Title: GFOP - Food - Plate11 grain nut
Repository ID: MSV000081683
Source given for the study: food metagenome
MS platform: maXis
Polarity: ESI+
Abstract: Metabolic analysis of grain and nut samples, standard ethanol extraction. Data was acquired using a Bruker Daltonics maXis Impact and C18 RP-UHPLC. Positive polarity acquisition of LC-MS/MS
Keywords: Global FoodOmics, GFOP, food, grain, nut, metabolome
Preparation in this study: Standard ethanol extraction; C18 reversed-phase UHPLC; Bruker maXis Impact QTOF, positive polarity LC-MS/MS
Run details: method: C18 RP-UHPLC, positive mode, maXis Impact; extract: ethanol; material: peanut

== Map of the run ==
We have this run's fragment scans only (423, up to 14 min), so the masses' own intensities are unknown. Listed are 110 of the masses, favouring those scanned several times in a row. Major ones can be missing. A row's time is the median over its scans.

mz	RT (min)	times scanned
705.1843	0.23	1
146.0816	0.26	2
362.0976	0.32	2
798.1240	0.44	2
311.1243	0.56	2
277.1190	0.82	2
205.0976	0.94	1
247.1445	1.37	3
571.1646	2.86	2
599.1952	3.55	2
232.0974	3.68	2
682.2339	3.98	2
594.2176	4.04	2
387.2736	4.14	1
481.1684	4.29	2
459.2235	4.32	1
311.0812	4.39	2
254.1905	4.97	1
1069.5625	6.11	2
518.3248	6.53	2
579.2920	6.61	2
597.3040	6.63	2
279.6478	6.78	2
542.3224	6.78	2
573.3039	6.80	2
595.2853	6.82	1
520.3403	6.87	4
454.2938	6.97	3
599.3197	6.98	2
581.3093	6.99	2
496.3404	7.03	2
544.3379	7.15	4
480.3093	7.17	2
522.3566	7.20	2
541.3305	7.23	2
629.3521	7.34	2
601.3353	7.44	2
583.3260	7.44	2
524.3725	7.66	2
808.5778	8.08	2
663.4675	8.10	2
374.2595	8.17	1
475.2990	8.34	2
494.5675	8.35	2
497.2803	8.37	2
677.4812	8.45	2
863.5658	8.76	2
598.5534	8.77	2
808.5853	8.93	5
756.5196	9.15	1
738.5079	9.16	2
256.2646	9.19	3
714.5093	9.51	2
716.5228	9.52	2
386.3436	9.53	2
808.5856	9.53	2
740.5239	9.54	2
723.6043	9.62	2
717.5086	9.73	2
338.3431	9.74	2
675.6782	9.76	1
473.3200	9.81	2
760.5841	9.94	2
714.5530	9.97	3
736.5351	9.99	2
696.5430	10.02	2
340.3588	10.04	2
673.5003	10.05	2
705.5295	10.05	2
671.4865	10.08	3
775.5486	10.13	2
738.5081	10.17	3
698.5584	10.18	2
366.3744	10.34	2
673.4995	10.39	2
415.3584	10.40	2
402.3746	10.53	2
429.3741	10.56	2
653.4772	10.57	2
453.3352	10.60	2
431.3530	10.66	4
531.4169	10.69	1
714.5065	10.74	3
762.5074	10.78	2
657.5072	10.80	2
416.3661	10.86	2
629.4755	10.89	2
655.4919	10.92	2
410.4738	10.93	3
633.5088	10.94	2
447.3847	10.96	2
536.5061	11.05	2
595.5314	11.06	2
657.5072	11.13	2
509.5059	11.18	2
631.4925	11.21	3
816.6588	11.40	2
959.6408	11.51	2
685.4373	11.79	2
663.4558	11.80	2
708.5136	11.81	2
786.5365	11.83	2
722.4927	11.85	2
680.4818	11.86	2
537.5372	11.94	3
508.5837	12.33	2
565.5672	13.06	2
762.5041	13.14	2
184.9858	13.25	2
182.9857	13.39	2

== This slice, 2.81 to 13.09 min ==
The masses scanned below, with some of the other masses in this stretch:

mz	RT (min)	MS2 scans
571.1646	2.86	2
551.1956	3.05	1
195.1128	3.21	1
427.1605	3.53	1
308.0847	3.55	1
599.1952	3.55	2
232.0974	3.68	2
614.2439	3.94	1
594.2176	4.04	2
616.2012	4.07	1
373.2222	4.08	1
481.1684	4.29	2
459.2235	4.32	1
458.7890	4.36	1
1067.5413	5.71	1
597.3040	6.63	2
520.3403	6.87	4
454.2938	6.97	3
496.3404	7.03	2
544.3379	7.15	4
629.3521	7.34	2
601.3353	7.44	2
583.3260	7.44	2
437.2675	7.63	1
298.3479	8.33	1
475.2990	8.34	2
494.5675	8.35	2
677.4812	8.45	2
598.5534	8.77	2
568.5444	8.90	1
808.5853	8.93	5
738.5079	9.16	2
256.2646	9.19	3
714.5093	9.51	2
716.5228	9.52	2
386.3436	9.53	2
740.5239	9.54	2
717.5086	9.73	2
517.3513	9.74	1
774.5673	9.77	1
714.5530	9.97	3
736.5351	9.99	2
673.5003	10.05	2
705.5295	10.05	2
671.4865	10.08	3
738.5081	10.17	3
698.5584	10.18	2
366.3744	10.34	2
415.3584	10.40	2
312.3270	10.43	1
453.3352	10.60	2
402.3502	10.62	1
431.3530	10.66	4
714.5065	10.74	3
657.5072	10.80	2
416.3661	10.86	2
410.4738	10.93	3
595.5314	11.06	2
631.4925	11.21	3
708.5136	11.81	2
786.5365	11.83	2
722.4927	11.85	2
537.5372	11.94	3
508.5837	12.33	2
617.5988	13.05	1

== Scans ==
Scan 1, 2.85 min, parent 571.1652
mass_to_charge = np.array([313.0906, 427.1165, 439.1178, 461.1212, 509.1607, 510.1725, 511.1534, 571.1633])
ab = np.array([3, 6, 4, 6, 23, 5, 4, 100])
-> Composition C23H32NaO15+; not identified further. A better scan would help confirm this.

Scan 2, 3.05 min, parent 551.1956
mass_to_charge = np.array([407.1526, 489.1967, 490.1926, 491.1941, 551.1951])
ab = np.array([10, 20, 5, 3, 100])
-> Ion C21H36NaO15+, likely [M+Na]+ of C21H36O15; structure open. A better scan would help confirm this. Estimated probability 0.87.
Peak assignments:
  551.1951 precursor
  489.1967 C20H34NaO12+
  407.1526 C15H28NaO11+

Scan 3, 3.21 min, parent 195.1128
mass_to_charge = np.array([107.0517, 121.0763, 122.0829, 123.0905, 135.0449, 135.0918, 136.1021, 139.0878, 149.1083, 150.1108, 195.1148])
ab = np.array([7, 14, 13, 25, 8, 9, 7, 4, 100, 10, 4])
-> Ion C10H15N2O2+, likely [M+H]+ of C10H14N2O2; structure open. Estimated probability 0.89.
Peak assignments:
  195.1148 precursor
  149.1083 C9H13N2+
  135.0918 C8H11N2+
  135.0449 C8H7O2+
  121.0763 C7H9N2+

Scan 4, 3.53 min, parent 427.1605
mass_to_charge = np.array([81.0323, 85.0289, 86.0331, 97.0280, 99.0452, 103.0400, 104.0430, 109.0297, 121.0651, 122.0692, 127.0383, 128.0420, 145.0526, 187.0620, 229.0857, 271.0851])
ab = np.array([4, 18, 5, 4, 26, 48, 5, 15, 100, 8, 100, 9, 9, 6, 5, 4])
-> Small ions: 121.0651 C8H9O+, 103.0400 C4H7O3+, 85.0289 C4H5O2+.

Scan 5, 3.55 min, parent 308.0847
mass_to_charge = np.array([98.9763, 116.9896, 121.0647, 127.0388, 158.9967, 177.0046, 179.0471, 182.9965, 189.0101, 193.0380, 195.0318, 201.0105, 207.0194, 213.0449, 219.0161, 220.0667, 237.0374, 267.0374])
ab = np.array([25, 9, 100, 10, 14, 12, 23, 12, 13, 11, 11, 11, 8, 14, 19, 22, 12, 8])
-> Likely calcium adduct ion: CaC10H22NO5S+. Estimated probability 0.56.

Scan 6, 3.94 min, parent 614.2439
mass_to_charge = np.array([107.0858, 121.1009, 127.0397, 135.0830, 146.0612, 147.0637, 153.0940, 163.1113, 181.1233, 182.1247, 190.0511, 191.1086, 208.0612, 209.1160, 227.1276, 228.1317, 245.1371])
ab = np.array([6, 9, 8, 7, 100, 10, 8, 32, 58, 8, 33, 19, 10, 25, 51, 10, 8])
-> Ion formula probably C28H40NO14+. Estimated probability 0.79.
Peak assignments:
  227.1276 C12H19O4+
  208.0612 C10H10NO4+
  190.0511 C10H8NO3+
  181.1233 C11H17O2+
  146.0612 C9H8NO+
  127.0397 C6H7O3+
  121.1009 C9H13+
  107.0858 C8H11+

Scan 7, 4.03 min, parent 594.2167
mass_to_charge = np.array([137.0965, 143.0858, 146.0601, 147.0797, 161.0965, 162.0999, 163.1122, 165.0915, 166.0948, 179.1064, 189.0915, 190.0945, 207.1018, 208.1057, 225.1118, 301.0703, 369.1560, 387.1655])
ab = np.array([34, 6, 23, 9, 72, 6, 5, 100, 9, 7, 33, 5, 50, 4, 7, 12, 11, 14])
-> [M+H]+ of C28H35NO13; probably CC(=CC=CCC(C)C(O)CC(=O)O)C(=O)OCC1OC(OC2(C(=O)O)CC(=O)Nc3ccccc32)C(O)C(O)C1O or a near isomer. Estimated probability 0.74.
Peak assignments:
  387.1655 C18H27O9+
  369.1560 C18H25O8+
  207.1018 C12H15O3+
  189.0915 C12H13O2+
  179.1064 C11H15O2+
  165.0915 C10H13O2+
  163.1122 C11H15O+
  161.0965 C11H13O+
  146.0601 C9H8NO+
  143.0858 C11H11+
  137.0965 C9H13O+

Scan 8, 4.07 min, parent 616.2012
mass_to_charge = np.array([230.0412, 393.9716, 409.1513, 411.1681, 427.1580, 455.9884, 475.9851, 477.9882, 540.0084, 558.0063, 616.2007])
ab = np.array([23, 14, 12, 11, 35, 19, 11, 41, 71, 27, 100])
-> Appears at about the same time as scan 7, and the two masses fit one molecule, C28H35NO13, as [M+H]+ there and [M+Na]+ here. So this ion is probably C28H35NNaO13+.

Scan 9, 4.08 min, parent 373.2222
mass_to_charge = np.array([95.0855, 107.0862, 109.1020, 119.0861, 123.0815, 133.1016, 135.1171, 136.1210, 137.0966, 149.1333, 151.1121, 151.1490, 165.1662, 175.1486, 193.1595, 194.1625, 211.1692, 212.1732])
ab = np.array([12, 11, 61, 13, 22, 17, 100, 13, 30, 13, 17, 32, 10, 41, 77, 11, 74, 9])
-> Ion C19H33O7+, likely [M+H]+ of C19H32O7; structure open. Estimated probability 0.97. Class: Fatty Acyls.
Peak assignments:
  211.1692 C13H23O2+
  193.1595 C13H21O+
  175.1486 C13H19+
  151.1490 C11H19+
  151.1121 C10H15O+
  149.1333 C11H17+
  137.0966 C9H13O+
  135.1171 C10H15+
  133.1016 C10H13+
  123.0815 C8H11O+
  119.0861 C9H11+
  109.1020 C8H13+
  107.0862 C8H11+
  95.0855 C7H11+
Chance of each structure for C19H32O7 [M+H]+:
  CC1=CC(=O)CC(C)(C)C1CCC(C)OC1OC(CO)C(O)C(O)C1O: 0.12
  other: 0.88

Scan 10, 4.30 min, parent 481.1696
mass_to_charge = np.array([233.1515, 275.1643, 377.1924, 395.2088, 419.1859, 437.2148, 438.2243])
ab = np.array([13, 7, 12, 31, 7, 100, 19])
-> Composition C21H30NaO11+; not identified further. This ion alone may not settle the call.

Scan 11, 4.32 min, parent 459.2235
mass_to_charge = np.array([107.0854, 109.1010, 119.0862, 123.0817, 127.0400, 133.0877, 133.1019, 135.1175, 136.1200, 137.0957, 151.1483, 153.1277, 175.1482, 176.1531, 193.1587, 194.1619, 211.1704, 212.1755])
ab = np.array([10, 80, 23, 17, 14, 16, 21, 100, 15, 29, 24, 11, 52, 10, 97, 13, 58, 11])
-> [M+H]+ of C22H34O10; a weak lead is CC1=CC(=O)CC(C)(C)C1CCC(C)OC1OC(COC(=O)CC(=O)O)C(O)C(O)C1O or something close to it. Estimated probability 0.68. Class: Fatty Acyls.
Peak assignments:
  211.1704 C13H23O2+
  193.1587 C13H21O+
  175.1482 C13H19+
  153.1277 C10H17O+
  151.1483 C11H19+
  137.0957 C9H13O+
  135.1175 C10H15+
  133.1019 C10H13+
  127.0400 C6H7O3+
  123.0817 C8H11O+
  119.0862 C9H11+
  109.1010 C8H13+
  107.0854 C8H11+

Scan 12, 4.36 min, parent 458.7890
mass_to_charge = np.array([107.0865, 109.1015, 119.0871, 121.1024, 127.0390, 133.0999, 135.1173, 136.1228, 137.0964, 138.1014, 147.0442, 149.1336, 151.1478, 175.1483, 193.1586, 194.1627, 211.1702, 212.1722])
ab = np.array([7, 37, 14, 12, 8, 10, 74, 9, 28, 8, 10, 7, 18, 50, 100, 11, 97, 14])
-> Small ions: 149.1336 C11H17+, 137.0964 C9H13O+, 135.1173 C10H15+, 109.1015 C8H13+, 107.0865 C8H11+.

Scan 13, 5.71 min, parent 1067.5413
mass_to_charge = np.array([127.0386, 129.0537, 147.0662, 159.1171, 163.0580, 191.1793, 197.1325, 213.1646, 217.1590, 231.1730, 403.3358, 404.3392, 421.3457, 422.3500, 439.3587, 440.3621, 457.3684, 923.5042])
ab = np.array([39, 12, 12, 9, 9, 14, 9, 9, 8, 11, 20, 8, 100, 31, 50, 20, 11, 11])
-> Small ions: 159.1171 C12H15+.

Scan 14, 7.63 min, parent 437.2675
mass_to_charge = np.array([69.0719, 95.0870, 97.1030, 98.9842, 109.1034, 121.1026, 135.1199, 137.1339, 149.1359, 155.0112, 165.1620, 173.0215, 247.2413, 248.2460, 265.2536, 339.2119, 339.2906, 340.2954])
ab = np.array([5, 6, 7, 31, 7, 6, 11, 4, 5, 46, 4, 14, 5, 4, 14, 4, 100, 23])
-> Mass differences fit H3PO4 to 339.2906. Candidate ion formulas, none certain: C21H42O7P+, score 0.43. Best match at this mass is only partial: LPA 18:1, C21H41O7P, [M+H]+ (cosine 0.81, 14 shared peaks).

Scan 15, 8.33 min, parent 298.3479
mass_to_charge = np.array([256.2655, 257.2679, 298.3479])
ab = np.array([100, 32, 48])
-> Ion formula probably C20H44N+. Much of the strong signal is not assigned to this ion.

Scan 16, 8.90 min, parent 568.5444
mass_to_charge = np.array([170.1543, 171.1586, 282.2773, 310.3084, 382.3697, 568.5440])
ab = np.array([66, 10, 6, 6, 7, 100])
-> Candidate ion formulas, none certain: C39H70NO+, score 0.10.

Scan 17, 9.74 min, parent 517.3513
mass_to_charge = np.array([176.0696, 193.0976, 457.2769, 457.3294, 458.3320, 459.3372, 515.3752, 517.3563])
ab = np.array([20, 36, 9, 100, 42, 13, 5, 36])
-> Ion C29H50NaO6+, likely [M+Na]+ of C29H50O6; structure open.

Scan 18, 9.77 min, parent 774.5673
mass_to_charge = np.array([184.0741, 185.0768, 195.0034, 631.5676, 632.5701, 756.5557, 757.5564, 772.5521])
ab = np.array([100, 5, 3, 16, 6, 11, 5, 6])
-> Ion C42H81NO9P+, likely [M+H]+ of C42H80NO9P; structure open. Estimated probability 0.96.
Peak assignments:
  756.5557 C42H79NO8P+
  631.5676 C41H75O4+
  184.0741 C5H15NO4P+

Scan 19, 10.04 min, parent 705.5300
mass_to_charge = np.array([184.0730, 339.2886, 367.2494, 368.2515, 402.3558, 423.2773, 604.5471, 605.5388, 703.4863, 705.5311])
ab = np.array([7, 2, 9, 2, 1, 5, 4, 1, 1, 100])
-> Candidate ion formulas, none certain: C40H74NaO8+, score 0.30.

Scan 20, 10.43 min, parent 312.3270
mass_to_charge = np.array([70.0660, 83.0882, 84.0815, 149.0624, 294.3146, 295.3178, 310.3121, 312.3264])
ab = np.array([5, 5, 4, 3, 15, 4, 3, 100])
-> Small ions: 84.0815 C5H10N+, 70.0660 C4H8N+.

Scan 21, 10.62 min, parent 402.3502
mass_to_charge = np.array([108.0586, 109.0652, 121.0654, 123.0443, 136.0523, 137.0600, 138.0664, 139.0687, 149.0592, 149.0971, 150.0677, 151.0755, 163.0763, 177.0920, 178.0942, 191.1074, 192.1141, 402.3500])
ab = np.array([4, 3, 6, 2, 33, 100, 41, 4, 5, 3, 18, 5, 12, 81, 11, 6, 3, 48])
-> Small ions: 138.0664 C6H8N3O+, 121.0654 C8H9O+.

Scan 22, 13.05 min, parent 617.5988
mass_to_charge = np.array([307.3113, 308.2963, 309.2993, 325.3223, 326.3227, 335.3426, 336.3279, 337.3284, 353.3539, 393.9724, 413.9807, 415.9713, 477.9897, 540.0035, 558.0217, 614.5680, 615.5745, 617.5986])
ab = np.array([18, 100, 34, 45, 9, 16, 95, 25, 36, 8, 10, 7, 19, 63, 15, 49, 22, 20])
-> [M+H]+ of C40H76N2O2; a weak lead is N-[4-[[(E)-octadec-9-enoyl]amino]butyl]octadec-9-enamide, CCCCCCCCC=CCCCCCCCC(=O)NCCCCNC(=O)CCCCCCCC=CCCCCCCCC or something close to it. Estimated probability 0.50. Class: Fatty Acyls.
Peak assignments:
  617.5986 precursor
  353.3539 C22H45N2O+
  336.3279 C22H42NO+
  335.3426 C22H43N2+
  325.3223 C20H41N2O+
  308.2963 C20H38NO+
  307.3113 C20H39N2+
Chance of each structure for C40H76N2O2 [M+H]+:
  N-[4-[[(E)-octadec-9-enoyl]amino]butyl]octadec-9-enamide, CCCCCCCCC=CCCCCCCCC(=O)NCCCCNC(=O)CCCCCCCC=CCCCCCCCC: 0.23
  CCCCCCCCC=CCCCCCCCC(=O)NCCN(CC)C(=O)CCCCCCCC=CCCCCCCCC: 0.05
  CCCCCCCCC=CCCCCCCCC(=O)NCC(C)CNC(=O)CCCCCCCC=CCCCCCCCC: 0.03
  other: 0.69

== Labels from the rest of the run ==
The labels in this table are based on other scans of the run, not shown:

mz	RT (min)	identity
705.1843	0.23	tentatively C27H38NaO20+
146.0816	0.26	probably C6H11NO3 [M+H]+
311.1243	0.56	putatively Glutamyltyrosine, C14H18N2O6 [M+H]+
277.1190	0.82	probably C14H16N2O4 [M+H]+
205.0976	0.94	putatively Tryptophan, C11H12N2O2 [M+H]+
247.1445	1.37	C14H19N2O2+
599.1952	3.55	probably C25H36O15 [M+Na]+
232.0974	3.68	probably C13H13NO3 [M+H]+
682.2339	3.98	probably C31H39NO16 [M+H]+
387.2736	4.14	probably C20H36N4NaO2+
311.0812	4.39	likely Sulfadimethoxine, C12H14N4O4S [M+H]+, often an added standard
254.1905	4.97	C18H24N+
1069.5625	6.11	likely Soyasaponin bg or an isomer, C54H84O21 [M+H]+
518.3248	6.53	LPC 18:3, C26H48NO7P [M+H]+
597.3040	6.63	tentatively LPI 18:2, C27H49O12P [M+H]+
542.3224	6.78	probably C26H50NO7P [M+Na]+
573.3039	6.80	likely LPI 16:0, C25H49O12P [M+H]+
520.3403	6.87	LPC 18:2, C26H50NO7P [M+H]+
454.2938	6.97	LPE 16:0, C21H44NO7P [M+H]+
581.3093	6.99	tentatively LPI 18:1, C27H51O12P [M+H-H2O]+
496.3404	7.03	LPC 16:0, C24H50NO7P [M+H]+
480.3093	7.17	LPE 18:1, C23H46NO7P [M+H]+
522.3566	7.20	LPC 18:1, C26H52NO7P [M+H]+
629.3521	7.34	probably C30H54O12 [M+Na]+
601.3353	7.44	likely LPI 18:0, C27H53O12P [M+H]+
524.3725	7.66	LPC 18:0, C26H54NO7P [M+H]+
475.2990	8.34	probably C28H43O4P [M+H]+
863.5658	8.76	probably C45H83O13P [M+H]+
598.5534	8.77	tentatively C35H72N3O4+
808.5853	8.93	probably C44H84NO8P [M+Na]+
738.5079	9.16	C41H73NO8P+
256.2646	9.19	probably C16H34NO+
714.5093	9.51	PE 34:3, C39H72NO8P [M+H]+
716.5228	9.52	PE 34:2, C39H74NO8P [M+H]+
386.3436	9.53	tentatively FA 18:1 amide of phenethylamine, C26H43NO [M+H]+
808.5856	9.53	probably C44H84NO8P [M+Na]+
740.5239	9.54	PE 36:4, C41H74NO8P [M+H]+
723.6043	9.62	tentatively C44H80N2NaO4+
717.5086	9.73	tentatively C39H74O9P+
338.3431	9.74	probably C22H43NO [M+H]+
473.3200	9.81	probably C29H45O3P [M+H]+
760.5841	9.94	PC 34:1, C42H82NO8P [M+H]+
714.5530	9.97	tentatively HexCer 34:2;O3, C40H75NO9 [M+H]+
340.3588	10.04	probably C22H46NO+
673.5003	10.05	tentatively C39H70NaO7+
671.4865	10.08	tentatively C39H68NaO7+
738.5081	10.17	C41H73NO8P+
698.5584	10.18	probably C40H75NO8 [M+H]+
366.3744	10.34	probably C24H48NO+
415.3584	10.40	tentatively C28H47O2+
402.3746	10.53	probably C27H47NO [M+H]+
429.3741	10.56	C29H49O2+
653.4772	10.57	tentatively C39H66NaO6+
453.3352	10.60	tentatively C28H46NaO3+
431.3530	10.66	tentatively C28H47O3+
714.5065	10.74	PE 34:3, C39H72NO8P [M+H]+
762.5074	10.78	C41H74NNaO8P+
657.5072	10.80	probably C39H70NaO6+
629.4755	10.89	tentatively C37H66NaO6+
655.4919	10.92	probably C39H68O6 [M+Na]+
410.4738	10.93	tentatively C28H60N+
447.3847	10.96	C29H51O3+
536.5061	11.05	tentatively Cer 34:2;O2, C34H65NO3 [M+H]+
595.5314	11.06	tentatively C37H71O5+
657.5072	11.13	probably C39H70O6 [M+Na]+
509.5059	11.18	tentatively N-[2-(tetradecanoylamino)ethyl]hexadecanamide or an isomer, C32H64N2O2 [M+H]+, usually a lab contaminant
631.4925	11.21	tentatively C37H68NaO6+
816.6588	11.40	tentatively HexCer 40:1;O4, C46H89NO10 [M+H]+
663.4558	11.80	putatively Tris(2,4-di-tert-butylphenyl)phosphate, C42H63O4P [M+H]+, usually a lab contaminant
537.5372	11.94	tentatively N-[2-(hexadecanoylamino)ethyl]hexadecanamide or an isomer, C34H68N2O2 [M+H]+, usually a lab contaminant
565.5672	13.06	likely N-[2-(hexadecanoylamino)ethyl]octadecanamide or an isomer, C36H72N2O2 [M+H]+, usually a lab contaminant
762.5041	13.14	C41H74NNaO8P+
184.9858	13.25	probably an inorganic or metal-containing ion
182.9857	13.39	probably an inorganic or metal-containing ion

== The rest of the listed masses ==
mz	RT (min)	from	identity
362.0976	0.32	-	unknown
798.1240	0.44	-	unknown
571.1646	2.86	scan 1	probably C23H32NaO15+
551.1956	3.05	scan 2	probably C21H36O15 [M+Na]+
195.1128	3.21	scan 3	probably C10H14N2O2 [M+H]+
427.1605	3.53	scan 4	unknown
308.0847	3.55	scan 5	probably a calcium adduct ion
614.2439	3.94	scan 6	tentatively C28H40NO14+
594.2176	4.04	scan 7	likely CC(=CC=CCC(C)C(O)CC(=O)O)C(=O)OCC1OC(OC2(C(=O)O)CC(=O)Nc3ccccc32)C(O)C(O)C1O or an isomer, C28H35NO13 [M+H]+
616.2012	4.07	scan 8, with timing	probably [M+Na]+ of the molecule that gives 594.2176 (C28H35NO13)
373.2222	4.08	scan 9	probably C19H32O7 [M+H]+
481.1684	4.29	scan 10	probably C21H30NaO11+
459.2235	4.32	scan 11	tentatively CC1=CC(=O)CC(C)(C)C1CCC(C)OC1OC(COC(=O)CC(=O)O)C(O)C(O)C1O or an isomer, C22H34O10 [M+H]+
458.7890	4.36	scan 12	unknown
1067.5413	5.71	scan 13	unknown
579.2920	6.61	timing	probably [M+H-H2O]+ of the molecule that gives 597.3040 (tentatively LPI 18:2)
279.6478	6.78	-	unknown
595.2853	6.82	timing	probably [M+Na]+ of the molecule that gives 573.3039 (likely LPI 16:0)
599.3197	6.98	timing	probably [M+H]+ of the molecule that gives 581.3093 (tentatively LPI 18:1)
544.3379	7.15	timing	probably [M+Na]+ of the molecule that gives 522.3566 (LPC 18:1)
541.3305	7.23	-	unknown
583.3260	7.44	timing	probably [M+H-H2O]+ of the molecule that gives 601.3353 (likely LPI 18:0)
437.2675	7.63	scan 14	unknown
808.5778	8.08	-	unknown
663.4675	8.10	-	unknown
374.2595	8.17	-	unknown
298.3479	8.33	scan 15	tentatively C20H44N+ (the spectrum may be mixed)
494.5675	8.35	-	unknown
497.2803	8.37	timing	probably [M+Na]+ of the molecule that gives 475.2990 (C28H43O4P)
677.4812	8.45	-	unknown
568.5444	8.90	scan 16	unknown
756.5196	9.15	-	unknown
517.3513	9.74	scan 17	probably C29H50O6 [M+Na]+
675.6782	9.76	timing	probably [2M+H]+ of the molecule that gives 338.3431 (C22H43NO)
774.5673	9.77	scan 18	probably C42H80NO9P [M+H]+
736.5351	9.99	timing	probably [M+Na]+ of the molecule that gives 714.5530 (tentatively HexCer 34:2;O3)
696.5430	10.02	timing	probably [M+H-H2O]+ of the molecule that gives 714.5530 (tentatively HexCer 34:2;O3)
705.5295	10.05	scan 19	unknown
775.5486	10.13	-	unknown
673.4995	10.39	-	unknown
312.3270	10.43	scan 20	unknown
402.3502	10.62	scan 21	unknown
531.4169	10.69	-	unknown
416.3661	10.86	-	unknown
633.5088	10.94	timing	probably [M+H]+ of the molecule that gives 655.4919 (C39H68O6)
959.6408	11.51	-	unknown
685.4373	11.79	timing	probably [M+Na]+ of the molecule that gives 663.4558 (putatively Tris(2,4-di-tert-butylphenyl)phosphate), usually a lab contaminant
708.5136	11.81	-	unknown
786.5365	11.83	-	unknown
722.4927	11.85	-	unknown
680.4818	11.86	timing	probably [M+NH4]+ of the molecule that gives 663.4558 (putatively Tris(2,4-di-tert-butylphenyl)phosphate), usually a lab contaminant
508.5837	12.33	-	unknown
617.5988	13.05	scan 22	tentatively N-[4-[[(E)-octadec-9-enoyl]amino]butyl]octadec-9-enamide or an isomer, C40H76N2O2 [M+H]+

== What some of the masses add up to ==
- At 4.04 min, 2 masses probably come from one molecule, likely CC(=CC=CCC(C)C(O)CC(=O)O)C(=O)OCC1OC(OC2(C(=O)O)CC(=O)Nc3ccccc32)C(O)C(O)C1O or an isomer (C28H35NO13): 594.2176 [M+H]+ and 616.2012 [M+Na]+.
- At 6.63 min, 2 masses probably come from one molecule, tentatively LPI 18:2 (C27H49O12P): 597.3040 [M+H]+ and 579.2920 [M+H-H2O]+.
- At 6.80 min, 2 masses probably come from one molecule, likely LPI 16:0 (C25H49O12P): 573.3039 [M+H]+ and 595.2853 [M+Na]+.
- At 6.99 min, 2 masses probably come from one molecule, tentatively LPI 18:1 (C27H51O12P): 581.3093 [M+H-H2O]+ and 599.3197 [M+H]+.
- At 7.20 min, 2 masses probably come from one molecule, LPC 18:1 (C26H52NO7P): 522.3566 [M+H]+ and 544.3379 [M+Na]+.
- At 7.44 min, 2 masses probably come from one molecule, likely LPI 18:0 (C27H53O12P): 601.3353 [M+H]+ and 583.3260 [M+H-H2O]+.
- At 8.34 min, 2 masses probably come from one molecule, C28H43O4P: 475.2990 [M+H]+ and 497.2803 [M+Na]+.
- At 9.74 min, 2 masses probably come from one molecule, C22H43NO: 338.3431 [M+H]+ and 675.6782 [2M+H]+.
- At 9.97 min, 3 masses probably come from one molecule, tentatively HexCer 34:2;O3 (C40H75NO9): 714.5530 [M+H]+, 736.5351 [M+Na]+ and 696.5430 [M+H-H2O]+.
- At 10.92 min, 2 masses probably come from one molecule, C39H68O6: 655.4919 [M+Na]+ and 633.5088 [M+H]+.
- At 11.80 min, 3 masses probably come from one molecule, putatively Tris(2,4-di-tert-butylphenyl)phosphate (C42H63O4P), usually a lab contaminant: 663.4558 [M+H]+, 685.4373 [M+Na]+ and 680.4818 [M+NH4]+.